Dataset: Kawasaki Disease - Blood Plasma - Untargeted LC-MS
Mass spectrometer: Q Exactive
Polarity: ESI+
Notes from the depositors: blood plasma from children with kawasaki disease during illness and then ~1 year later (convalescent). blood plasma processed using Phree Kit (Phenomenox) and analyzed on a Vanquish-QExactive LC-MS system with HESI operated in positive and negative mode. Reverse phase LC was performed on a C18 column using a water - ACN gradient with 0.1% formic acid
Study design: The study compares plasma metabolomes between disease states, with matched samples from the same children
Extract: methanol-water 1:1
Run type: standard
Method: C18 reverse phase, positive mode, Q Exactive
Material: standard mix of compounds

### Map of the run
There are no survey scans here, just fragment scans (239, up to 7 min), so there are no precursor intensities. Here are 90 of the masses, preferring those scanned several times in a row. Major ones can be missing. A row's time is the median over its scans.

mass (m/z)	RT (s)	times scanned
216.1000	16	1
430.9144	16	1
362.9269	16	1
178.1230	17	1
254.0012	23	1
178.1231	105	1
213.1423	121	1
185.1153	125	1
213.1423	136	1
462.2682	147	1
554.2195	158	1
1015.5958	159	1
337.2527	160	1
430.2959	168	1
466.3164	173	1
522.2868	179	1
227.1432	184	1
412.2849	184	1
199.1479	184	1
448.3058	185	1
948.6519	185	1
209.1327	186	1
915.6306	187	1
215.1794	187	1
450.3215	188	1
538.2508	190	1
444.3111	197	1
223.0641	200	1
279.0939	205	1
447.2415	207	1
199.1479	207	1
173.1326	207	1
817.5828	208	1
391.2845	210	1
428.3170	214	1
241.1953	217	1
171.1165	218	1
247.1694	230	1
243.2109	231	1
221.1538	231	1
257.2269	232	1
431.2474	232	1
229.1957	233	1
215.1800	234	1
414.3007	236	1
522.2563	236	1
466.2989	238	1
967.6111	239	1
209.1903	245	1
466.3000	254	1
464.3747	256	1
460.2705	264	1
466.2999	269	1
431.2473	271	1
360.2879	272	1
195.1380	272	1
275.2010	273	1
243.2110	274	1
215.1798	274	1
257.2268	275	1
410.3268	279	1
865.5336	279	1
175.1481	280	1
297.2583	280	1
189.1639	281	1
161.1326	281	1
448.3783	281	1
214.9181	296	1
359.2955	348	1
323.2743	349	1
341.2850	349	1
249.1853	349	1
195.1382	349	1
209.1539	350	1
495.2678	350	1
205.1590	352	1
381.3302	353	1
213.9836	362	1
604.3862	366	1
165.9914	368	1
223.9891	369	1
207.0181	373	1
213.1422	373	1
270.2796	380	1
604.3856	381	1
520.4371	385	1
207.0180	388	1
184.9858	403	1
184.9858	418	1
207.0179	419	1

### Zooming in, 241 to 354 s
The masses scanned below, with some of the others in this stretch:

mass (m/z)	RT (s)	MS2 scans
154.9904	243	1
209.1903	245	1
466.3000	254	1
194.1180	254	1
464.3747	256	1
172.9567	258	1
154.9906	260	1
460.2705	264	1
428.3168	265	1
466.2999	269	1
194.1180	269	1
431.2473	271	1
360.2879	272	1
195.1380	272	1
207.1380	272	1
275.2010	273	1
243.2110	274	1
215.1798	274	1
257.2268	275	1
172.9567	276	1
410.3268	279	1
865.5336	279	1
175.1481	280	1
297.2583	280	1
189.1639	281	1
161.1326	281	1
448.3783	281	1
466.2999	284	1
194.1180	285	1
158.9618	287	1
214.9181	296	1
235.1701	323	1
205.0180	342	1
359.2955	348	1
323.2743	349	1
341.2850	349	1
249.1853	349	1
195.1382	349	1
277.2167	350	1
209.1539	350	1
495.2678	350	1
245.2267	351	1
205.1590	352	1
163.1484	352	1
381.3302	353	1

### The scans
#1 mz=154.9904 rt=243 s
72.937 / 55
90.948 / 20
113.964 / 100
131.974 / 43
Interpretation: Reads as inorganic or metal-containing ion.

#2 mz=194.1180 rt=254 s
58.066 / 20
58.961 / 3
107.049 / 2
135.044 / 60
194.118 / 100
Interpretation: Mass differences fit C3H9N to 135.044. [M]+ of C11H16NO2; best candidate, uncertain: (4-carboxyphenyl)methyl-trimethylazanium, C[N+](C)(C)Cc1ccc(C(=O)O)cc1.
Structure candidates for C11H16NO2 [M]+, most likely first:
  (4-carboxyphenyl)methyl-trimethylazanium, C[N+](C)(C)Cc1ccc(C(=O)O)cc1: 58%
  (3-carboxyphenyl)methyl-trimethylazanium, C[N+](C)(C)Cc1cccc(C(=O)O)c1: 6%
  something else: 36%

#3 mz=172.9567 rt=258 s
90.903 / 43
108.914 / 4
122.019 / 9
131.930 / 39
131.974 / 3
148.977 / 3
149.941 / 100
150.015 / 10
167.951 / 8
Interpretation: Reads as inorganic or metal-containing ion.

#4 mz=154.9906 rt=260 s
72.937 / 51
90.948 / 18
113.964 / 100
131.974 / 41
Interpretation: Reads as inorganic or metal-containing ion.

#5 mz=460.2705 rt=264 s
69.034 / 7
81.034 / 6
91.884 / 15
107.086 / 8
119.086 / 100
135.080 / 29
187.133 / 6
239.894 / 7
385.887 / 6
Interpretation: By mass alone: 135.080 C9H11O+, 119.086 C9H11+, 107.086 C8H11+, 81.034 C5H5O+, 69.034 C4H5O+. Candidate ion formulas, none certain: C26H38NO6+ 0.49. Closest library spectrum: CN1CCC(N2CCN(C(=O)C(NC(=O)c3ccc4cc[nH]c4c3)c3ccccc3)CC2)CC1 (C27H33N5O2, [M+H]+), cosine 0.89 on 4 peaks; too weak to name it.

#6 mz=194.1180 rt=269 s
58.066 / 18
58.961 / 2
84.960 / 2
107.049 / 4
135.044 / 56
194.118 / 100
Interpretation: Mass differences fit C3H9N to 135.044. [M]+ of C11H16NO2; best candidate, uncertain: (4-carboxyphenyl)methyl-trimethylazanium, C[N+](C)(C)Cc1ccc(C(=O)O)cc1.
Structure candidates for C11H16NO2 [M]+, most likely first:
  (4-carboxyphenyl)methyl-trimethylazanium, C[N+](C)(C)Cc1ccc(C(=O)O)cc1: 58%
  (3-carboxyphenyl)methyl-trimethylazanium, C[N+](C)(C)Cc1cccc(C(=O)O)c1: 6%
  something else: 36%

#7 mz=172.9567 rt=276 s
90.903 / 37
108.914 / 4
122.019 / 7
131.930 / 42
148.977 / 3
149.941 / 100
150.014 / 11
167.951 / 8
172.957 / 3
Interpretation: Reads as inorganic or metal-containing ion.

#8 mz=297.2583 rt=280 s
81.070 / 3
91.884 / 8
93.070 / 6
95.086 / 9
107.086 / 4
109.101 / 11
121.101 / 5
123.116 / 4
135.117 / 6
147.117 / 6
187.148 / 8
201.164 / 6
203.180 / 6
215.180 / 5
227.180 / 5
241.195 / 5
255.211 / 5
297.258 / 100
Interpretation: Mass differences fit C3H6 to 255.211, C4H8 to 241.195. Fragments: 187.148 C14H19+, 109.101 C8H13+, 95.086 C7H11+. Tentative composition C22H33+.
Structure candidates for C22H32 [M+H]+, most likely first:
  C=CC1CCC2C3CCC4=CC(C)C=CC4(C)C3CCC12C: 8%
  CCC12C=C1CC1C3CCC4=CCCCC4(C)C3CCC12C: 3%
  C=CCC1CCC2C3CCC4=CCC=CC4(C)C3CCC12C: 3%
  something else: 86%

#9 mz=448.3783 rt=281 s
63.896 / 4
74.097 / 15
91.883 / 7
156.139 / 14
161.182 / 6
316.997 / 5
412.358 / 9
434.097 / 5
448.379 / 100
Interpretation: Mass differences fit 2 H2O to 412.358. Likely formula C28H49NO3 ([M+H]+, ion C28H50NO3+).
Structure candidates for C28H49NO3 [M+H]+, most likely first:
  CCCCNC(=O)CCC(C)C1CCC2C3C(O)CC4CC(O)CCC4(C)C3CCC12C: 38%
  CC(C)CNC(=O)CCC(C)C1CCC2C3CC(O)C4CC(O)CCC4(C)C3CCC12C (in silico): 5%
  Chenodeoxycholyl Isobutylamine, CC(C)CNC(=O)CCC(C)C1CCC2C3C(O)CC4CC(O)CCC4(C)C3CCC12C: 5%
  CCN(CC)C(=O)CCC(C)C1CCC2C3C(O)CC4CC(O)CCC4(C)C3CCC12C: 5%
  CCN(CC)C(=O)CCC(C)C1CCC2C3CCC4CC(O)CCC4(C)C3CC(O)C12C: 4%
  something else: 43%

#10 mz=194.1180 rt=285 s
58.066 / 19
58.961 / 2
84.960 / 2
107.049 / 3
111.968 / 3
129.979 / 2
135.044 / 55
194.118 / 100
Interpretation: Mass differences fit C3H9N to 135.044. [M]+ of C11H16NO2; best candidate, uncertain: (4-carboxyphenyl)methyl-trimethylazanium, C[N+](C)(C)Cc1ccc(C(=O)O)cc1.
Structure candidates for C11H16NO2 [M]+, most likely first:
  (4-carboxyphenyl)methyl-trimethylazanium, C[N+](C)(C)Cc1ccc(C(=O)O)cc1: 58%
  (3-carboxyphenyl)methyl-trimethylazanium, C[N+](C)(C)Cc1cccc(C(=O)O)c1: 6%
  something else: 36%

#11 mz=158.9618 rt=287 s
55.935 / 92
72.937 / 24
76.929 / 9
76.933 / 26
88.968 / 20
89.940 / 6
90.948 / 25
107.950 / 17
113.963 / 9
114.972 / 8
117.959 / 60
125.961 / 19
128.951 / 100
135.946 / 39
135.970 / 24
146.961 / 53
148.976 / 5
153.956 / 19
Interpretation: Reads as salt cluster ion.

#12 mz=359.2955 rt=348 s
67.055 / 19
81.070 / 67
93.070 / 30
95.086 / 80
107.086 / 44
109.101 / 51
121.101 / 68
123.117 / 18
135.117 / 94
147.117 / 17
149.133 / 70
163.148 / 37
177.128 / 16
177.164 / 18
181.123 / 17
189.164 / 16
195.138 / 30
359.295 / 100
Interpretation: [M+H-H2O]+, C24H40O3, C1(O)CCC2(C)C(CCC3C2CCC2(C)C(C(C)CCC(=O)O)CCC32)C1, Lithocholic acid [level 2] Stereochemistry is not determined.

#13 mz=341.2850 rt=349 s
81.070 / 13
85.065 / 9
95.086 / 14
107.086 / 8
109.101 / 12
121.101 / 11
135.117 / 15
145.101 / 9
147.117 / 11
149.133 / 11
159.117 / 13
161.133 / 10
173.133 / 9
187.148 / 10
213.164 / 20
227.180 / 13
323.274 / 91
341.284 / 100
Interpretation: Appears at about the same time as scan 12, and together they fit one molecule, C24H40O3, as [M+H-H2O]+ there and [M+H-2H2O]+ here. So this ion is probably C24H37O+.

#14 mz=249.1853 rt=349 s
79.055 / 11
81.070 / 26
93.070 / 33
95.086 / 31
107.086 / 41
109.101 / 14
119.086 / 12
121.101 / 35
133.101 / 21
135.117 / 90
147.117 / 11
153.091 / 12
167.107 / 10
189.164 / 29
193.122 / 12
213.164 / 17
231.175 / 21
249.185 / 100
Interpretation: Assigned ions: 189.164 C14H21+, 107.086 C8H11+, 95.086 C7H11+, 93.070 C7H9+. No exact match. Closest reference: FA 18:3;O ([M+H-H2O]+ 277.2162), shifted by -28.0313 (-C2H4). That gives C16H25O2+. The link is tentative.

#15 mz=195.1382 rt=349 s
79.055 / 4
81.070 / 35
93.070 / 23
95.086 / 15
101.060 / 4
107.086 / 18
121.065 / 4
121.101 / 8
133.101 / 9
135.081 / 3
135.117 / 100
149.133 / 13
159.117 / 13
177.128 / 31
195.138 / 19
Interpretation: The ion is C12H19O2+.

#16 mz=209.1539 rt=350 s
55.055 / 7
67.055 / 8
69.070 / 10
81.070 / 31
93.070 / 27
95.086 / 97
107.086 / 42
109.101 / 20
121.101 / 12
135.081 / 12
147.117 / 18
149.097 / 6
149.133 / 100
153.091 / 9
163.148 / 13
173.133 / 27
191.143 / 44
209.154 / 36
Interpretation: Assigned ions: 191.143 C13H19O+, 149.133 C11H17+, 107.086 C8H11+, 95.086 C7H11+. The ion is C13H21O2+.

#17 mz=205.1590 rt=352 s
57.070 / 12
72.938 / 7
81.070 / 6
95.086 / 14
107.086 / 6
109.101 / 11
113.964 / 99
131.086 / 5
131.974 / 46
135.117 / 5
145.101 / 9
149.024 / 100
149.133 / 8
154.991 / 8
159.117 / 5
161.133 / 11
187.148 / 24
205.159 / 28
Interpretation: Mass differences fit H2O to 187.148. Assigned ions: 187.148 C14H19+, 161.133 C12H17+, 145.101 C11H13+, 109.101 C8H13+, 95.086 C7H11+, 57.070 C4H9+. The ion is C14H21O+. Some main peaks are unassigned, so the spectrum may be mixed.

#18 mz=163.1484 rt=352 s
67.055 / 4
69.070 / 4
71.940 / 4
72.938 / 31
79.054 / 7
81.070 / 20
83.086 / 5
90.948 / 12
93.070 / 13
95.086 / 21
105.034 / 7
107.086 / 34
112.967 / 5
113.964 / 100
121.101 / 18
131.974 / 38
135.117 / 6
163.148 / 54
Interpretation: Mass differences fit C4H8 to 107.086, C5H8 to 95.086. The ion is C12H19+. This scan alone may not settle the call. Some main peaks are unassigned, so the spectrum may be mixed.

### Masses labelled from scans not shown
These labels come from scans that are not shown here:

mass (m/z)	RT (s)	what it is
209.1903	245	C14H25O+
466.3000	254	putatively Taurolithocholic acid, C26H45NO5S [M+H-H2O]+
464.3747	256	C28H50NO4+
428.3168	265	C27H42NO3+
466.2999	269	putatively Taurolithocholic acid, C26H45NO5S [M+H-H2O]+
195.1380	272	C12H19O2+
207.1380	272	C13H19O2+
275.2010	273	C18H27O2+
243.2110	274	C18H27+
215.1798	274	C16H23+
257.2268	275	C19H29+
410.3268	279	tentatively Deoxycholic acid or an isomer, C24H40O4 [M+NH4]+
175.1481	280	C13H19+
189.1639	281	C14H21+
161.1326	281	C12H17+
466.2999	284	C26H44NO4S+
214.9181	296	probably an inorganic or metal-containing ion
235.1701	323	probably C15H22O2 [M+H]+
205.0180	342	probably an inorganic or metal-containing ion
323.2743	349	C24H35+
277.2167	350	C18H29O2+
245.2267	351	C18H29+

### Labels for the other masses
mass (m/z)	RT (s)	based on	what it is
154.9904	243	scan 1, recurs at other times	probably an inorganic or metal-containing ion (perhaps background, or a peak's tail)
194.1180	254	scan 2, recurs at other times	tentatively (4-carboxyphenyl)methyl-trimethylazanium, C11H16NO2 [M]+, usually a lab contaminant (perhaps background, or a peak's tail)
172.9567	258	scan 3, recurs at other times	probably an inorganic or metal-containing ion (perhaps background, or a peak's tail)
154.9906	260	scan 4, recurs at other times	probably an inorganic or metal-containing ion (perhaps background, or a peak's tail)
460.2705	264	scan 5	no label
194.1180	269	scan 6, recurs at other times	tentatively (4-carboxyphenyl)methyl-trimethylazanium, C11H16NO2 [M]+, usually a lab contaminant (perhaps background, or a peak's tail)
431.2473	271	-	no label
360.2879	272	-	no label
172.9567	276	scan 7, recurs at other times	probably an inorganic or metal-containing ion (perhaps background, or a peak's tail)
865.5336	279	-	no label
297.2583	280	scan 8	tentatively C22H33+
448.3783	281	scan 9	probably C28H49NO3 [M+H]+
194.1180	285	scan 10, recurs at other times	tentatively (4-carboxyphenyl)methyl-trimethylazanium, C11H16NO2 [M]+, usually a lab contaminant (perhaps background, or a peak's tail)
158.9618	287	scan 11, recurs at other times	probably a salt cluster ion (perhaps background, or a peak's tail)
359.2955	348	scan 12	putatively Lithocholic acid, C24H40O3 [M+H-H2O]+
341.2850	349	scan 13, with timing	probably [M+H-2H2O]+ of the molecule that gives 359.2955 (putatively Lithocholic acid)
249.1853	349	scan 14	C16H25O2+
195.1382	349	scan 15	C12H19O2+
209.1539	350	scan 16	C13H21O2+
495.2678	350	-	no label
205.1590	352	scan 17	probably C14H21O+ (the spectrum may be mixed)
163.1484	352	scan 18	probably C12H19+ (the spectrum may be mixed)
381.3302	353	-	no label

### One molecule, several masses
- At 348 s, 2 masses probably come from one molecule, putatively Lithocholic acid (C24H40O3): 359.2955 [M+H-H2O]+ and 341.2850 [M+H-2H2O]+.